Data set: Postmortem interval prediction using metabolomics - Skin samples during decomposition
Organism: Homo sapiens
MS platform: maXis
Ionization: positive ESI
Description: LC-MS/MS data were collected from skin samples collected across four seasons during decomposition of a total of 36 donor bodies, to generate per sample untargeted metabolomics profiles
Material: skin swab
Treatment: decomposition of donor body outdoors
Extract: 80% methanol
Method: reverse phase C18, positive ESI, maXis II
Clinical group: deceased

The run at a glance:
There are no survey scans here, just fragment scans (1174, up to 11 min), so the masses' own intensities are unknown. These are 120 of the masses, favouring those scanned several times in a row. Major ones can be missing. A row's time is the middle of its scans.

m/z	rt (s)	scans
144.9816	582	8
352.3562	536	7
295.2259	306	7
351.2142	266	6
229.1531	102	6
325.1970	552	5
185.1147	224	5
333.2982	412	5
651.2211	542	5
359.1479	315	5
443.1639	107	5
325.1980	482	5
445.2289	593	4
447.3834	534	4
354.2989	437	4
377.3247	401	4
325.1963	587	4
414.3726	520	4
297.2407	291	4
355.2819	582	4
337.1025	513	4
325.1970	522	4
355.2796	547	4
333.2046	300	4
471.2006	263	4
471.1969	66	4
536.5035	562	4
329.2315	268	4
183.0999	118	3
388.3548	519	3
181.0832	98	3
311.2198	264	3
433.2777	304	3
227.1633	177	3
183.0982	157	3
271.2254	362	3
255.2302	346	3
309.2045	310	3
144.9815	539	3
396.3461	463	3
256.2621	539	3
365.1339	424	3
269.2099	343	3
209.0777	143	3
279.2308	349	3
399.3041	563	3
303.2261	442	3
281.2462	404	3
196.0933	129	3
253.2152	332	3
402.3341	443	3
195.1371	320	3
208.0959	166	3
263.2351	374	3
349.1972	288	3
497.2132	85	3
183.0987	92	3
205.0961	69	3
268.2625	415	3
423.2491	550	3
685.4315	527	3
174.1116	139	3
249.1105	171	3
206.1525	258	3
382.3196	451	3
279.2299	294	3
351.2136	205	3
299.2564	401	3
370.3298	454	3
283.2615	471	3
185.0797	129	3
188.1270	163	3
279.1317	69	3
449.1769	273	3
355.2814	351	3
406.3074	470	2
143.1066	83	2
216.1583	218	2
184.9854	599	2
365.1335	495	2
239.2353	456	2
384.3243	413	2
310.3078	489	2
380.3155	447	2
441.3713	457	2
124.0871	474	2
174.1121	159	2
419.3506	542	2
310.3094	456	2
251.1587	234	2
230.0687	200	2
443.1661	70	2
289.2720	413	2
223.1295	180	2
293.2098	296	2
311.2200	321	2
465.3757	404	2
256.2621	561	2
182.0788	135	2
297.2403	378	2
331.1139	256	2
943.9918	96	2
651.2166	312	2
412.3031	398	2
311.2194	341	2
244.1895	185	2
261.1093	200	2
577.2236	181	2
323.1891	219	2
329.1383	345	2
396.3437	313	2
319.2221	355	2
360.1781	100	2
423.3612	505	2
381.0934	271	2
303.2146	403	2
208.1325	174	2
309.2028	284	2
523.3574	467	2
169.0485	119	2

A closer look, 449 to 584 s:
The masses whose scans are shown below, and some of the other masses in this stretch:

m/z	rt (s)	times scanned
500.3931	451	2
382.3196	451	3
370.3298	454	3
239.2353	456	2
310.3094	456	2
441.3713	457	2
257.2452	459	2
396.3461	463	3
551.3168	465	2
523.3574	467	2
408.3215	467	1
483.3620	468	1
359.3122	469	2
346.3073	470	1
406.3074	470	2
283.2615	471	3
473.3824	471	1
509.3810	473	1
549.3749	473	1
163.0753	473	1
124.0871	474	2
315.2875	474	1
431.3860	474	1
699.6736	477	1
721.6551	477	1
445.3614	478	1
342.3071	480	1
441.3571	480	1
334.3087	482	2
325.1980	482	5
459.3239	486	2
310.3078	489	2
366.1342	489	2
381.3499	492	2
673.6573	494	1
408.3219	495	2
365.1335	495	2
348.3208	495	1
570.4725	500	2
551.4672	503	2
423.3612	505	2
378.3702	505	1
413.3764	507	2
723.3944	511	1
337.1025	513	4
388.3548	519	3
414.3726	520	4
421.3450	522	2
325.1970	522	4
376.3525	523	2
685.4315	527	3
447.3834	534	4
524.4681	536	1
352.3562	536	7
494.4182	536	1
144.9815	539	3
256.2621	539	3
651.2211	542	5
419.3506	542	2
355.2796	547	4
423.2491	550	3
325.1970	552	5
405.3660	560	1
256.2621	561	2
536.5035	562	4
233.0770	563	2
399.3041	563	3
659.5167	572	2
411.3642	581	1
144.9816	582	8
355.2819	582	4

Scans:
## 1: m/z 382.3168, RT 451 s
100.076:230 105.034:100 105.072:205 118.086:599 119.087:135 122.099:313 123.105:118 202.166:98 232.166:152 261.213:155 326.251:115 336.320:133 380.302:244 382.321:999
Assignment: Fragments with one fitting formula: 118.086 C5H12NO2+.

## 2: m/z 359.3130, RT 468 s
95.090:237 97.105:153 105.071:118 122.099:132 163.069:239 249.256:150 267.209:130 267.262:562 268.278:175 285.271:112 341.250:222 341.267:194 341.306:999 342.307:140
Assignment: Ion C21H43O4+, likely [M+H]+ of C21H42O4; structure open.

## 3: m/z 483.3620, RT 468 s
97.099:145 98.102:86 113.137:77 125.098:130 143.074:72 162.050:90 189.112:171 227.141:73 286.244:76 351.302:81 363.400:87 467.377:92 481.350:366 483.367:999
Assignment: No annotation.

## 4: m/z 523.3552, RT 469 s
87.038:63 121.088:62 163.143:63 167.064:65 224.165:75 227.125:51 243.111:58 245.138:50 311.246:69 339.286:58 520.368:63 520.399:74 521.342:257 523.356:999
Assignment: Tentative composition C28H52NaO7+. Another ion of the same compound would help confirm this.

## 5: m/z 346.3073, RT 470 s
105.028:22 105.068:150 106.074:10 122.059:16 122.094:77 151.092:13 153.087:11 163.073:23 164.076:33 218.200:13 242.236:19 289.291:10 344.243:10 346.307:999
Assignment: [M+H]+ of C23H39NO; probably N-(2-phenylethyl)pentadecanamide, CCCCCCCCCCCCCCC(=O)NCCc1ccccc1 or a near isomer.

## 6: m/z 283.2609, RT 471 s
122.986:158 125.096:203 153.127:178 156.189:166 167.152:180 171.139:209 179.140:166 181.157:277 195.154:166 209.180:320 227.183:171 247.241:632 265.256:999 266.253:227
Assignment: Mass differences fit 2 H2O to 247.241.

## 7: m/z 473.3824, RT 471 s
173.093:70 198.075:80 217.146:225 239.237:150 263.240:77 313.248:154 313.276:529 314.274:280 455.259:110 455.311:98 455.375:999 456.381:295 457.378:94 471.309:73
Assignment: Tentative composition C27H53O6+.
Peaks:
217.146: C11H21O4+
239.237: C16H31O+
313.276: C19H37O3+ (C8H16O3 lost)
455.375: C27H51O5+ (H2O lost)

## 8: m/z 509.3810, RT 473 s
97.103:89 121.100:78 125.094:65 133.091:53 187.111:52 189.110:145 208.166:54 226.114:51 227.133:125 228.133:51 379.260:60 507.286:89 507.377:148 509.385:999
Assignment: Tentative composition C30H53O6+. A better scan would help confirm this.

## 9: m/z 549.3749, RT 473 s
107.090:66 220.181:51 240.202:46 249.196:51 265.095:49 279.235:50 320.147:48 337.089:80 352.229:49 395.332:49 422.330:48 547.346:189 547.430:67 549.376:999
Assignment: Composition C30H54NaO7+; not identified further. Another ion of the same compound would help confirm this.

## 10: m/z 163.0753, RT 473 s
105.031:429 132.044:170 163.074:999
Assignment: Composition C10H11O2+; not identified further. A better scan would help confirm this.

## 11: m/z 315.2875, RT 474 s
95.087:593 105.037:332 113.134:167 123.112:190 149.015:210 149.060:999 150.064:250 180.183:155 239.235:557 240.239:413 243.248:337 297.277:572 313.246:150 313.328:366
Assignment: Ion C19H39O3+, likely [M+H]+ of C19H38O3; structure open.

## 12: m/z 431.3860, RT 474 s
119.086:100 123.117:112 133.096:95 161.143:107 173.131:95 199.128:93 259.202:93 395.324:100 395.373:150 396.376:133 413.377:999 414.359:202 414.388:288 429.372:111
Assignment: Tentative composition C29H51O2+. Estimated probability 0.80.
Peaks:
119.086: C9H11+
123.117: C9H15+
173.131: C13H17+
413.377: C29H49O+ (H2O lost)

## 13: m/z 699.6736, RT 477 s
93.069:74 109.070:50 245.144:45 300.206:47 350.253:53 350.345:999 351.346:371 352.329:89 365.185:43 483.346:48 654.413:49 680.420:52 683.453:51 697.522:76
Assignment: Tentatively amylamine-C18:2, CCCCCC=CCC=CCCCCCCCC(=O)NCCCCC or a related isomer (C23H43NO, [2M+H]+). Another ion of the same compound would help confirm this. Estimated probability 0.52.
Peaks:
93.069: C7H9+
350.345: C23H44NO+

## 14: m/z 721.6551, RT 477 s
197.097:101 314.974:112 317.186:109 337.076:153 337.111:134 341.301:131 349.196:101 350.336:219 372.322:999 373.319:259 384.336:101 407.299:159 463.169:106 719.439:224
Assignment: Elutes with scan 13, and the two masses fit one molecule, C23H43NO, as [2M+H]+ there and [2M+Na]+ here. Tentatively amylamine-C18:2, CCCCCC=CCC=CCCCCCCCC(=O)NCCCCC or a related isomer (C23H43NO, [2M+Na]+). Another ion of the same compound would help confirm this. Estimated probability 0.61.
Peaks:
197.097: C14H13O+
350.336: C21H45NNaO+

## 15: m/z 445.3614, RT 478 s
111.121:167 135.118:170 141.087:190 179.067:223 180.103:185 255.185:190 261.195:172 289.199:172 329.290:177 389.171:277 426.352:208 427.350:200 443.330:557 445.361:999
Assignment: Mass differences fit H2O to 427.350. Fragments with one fitting formula: 135.118 C10H15+.

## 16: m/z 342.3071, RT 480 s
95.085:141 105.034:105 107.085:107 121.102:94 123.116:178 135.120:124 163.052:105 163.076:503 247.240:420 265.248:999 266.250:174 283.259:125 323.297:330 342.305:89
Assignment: Tentative composition C21H41O3+. What was isolated is the M+1 isotope of that ion.

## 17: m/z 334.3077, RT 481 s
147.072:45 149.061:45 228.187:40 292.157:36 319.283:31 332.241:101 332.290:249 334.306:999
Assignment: Composition C20H41NNaO+; not identified further. Another ion of the same compound would help confirm this.

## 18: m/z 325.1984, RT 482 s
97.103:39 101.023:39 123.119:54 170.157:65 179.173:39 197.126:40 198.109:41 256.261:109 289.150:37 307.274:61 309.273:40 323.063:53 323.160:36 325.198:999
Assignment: Fragments with one fitting formula: 123.119 C9H15+, 97.103 C7H13+.

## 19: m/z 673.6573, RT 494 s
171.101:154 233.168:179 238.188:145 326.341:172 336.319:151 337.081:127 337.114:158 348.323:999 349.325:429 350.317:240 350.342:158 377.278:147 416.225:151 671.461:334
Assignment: Tentative composition C42H86N2NaO2+. Another ion of the same compound would help confirm this.

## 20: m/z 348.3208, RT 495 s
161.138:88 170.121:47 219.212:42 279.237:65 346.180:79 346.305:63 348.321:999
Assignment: Tentative composition C21H43NNaO+. Another ion of the same compound would help confirm this.

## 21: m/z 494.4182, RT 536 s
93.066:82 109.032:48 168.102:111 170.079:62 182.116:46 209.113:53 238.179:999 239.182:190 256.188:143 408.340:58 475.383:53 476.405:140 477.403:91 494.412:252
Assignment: Tentative composition C30H56NO4+. Estimated probability 0.60.
Peaks:
168.102: C9H14NO2+
182.116: C10H16NO2+
238.179: C14H24NO2+
256.188: C14H26NO3+

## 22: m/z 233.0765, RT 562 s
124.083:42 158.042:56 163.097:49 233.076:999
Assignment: Composition C11H14NaO4+; not identified further. Another ion of the same compound would help confirm this.

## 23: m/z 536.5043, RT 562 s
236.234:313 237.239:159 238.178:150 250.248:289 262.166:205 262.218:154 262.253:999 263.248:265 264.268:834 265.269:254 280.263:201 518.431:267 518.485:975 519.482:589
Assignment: Tentative composition C34H66NO3+. Some main peaks are unassigned, so the spectrum may be mixed.

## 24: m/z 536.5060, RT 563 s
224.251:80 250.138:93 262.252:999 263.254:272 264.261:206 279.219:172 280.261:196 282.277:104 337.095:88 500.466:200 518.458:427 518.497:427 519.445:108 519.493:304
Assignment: Likely the lipid Cer 34:2;O2 (C34H65NO3, [M+H]+). Estimated probability 0.75.
Peaks:
262.252: C18H32N+
280.261: C18H34NO+
282.277: C18H36NO+
518.497: C34H64NO2+ (H2O lost)

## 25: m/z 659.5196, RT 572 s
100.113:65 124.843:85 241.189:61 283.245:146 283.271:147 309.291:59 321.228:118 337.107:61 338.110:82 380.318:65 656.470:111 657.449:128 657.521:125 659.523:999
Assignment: Composition C39H72NaO6+; not identified further. A better scan would help confirm this.

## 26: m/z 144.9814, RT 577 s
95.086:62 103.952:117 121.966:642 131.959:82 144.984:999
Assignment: Reads as inorganic or metal-containing ion. Estimated probability 0.80.

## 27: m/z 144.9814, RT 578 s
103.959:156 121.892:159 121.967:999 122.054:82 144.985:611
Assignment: Tentative composition C5H2N2NaS+. A better scan would help confirm this. Some main peaks are unassigned, so the spectrum may be mixed.

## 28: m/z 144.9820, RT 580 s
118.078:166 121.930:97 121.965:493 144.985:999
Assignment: Tentative composition C5H2N2NaS+. A better scan would help confirm this.

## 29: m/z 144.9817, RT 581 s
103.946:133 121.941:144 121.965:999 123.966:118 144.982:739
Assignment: Composition C5H2N2NaS+; not identified further. A better scan would help confirm this. Some main peaks are unassigned, so the spectrum may be mixed.

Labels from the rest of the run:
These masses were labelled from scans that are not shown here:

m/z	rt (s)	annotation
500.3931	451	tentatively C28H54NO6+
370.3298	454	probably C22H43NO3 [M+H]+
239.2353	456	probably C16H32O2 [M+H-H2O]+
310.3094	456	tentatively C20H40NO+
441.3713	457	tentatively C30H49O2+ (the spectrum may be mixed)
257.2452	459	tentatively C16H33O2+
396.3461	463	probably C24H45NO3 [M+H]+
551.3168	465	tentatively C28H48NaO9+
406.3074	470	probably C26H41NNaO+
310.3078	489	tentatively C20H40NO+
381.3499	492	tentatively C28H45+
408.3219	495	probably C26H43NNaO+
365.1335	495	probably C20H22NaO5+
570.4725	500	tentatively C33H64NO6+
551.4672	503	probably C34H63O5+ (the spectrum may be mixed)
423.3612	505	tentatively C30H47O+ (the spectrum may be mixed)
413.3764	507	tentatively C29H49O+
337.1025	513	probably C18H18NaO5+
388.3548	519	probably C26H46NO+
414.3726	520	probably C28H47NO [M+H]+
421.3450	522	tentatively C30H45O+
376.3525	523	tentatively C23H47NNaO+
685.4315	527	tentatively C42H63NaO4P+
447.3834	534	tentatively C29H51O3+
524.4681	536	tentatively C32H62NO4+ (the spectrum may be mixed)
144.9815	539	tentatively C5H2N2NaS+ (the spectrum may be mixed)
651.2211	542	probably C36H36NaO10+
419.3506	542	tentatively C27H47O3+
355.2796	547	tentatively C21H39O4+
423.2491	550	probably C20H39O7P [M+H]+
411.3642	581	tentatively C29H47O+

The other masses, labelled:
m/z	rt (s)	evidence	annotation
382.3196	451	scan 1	unassigned
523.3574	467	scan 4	tentatively C28H52NaO7+
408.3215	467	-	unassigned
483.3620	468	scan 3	unassigned
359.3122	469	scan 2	probably C21H42O4 [M+H]+
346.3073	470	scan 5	likely N-(2-phenylethyl)pentadecanamide or an isomer, C23H39NO [M+H]+
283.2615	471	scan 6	unassigned
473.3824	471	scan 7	tentatively C27H53O6+
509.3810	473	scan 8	tentatively C30H53O6+
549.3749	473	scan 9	probably C30H54NaO7+
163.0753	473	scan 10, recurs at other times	probably C10H11O2+ (perhaps background, or a peak's tail)
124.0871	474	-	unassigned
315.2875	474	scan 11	probably C19H38O3 [M+H]+
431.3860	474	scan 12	tentatively C29H51O2+
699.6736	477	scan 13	tentatively amylamine-C18:2 or an isomer, C23H43NO [2M+H]+
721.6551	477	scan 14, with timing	probably [2M+Na]+ of the molecule that gives 699.6736 (tentatively amylamine-C18:2 or an isomer)
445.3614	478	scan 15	unassigned
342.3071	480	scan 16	perhaps an isotope peak of C21H41O3+
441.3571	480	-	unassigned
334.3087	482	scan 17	probably C20H41NNaO+
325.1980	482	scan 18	unassigned
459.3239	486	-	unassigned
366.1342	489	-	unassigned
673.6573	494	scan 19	tentatively C42H86N2NaO2+
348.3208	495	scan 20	tentatively C21H43NNaO+
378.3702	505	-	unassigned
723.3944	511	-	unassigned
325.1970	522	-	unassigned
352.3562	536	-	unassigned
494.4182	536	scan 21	tentatively C30H56NO4+
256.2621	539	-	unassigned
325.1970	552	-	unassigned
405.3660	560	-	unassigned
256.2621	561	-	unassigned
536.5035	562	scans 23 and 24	likely Cer 34:2;O2, C34H65NO3 [M+H]+
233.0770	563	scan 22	probably C11H14NaO4+
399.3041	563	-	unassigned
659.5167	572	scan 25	probably C39H72NaO6+
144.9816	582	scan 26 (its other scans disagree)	probably an inorganic or metal-containing ion
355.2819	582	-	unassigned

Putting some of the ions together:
- At 477 s, 2 masses probably come from one molecule, tentatively amylamine-C18:2 or an isomer (C23H43NO): 699.6736 [2M+H]+ and 721.6551 [2M+Na]+.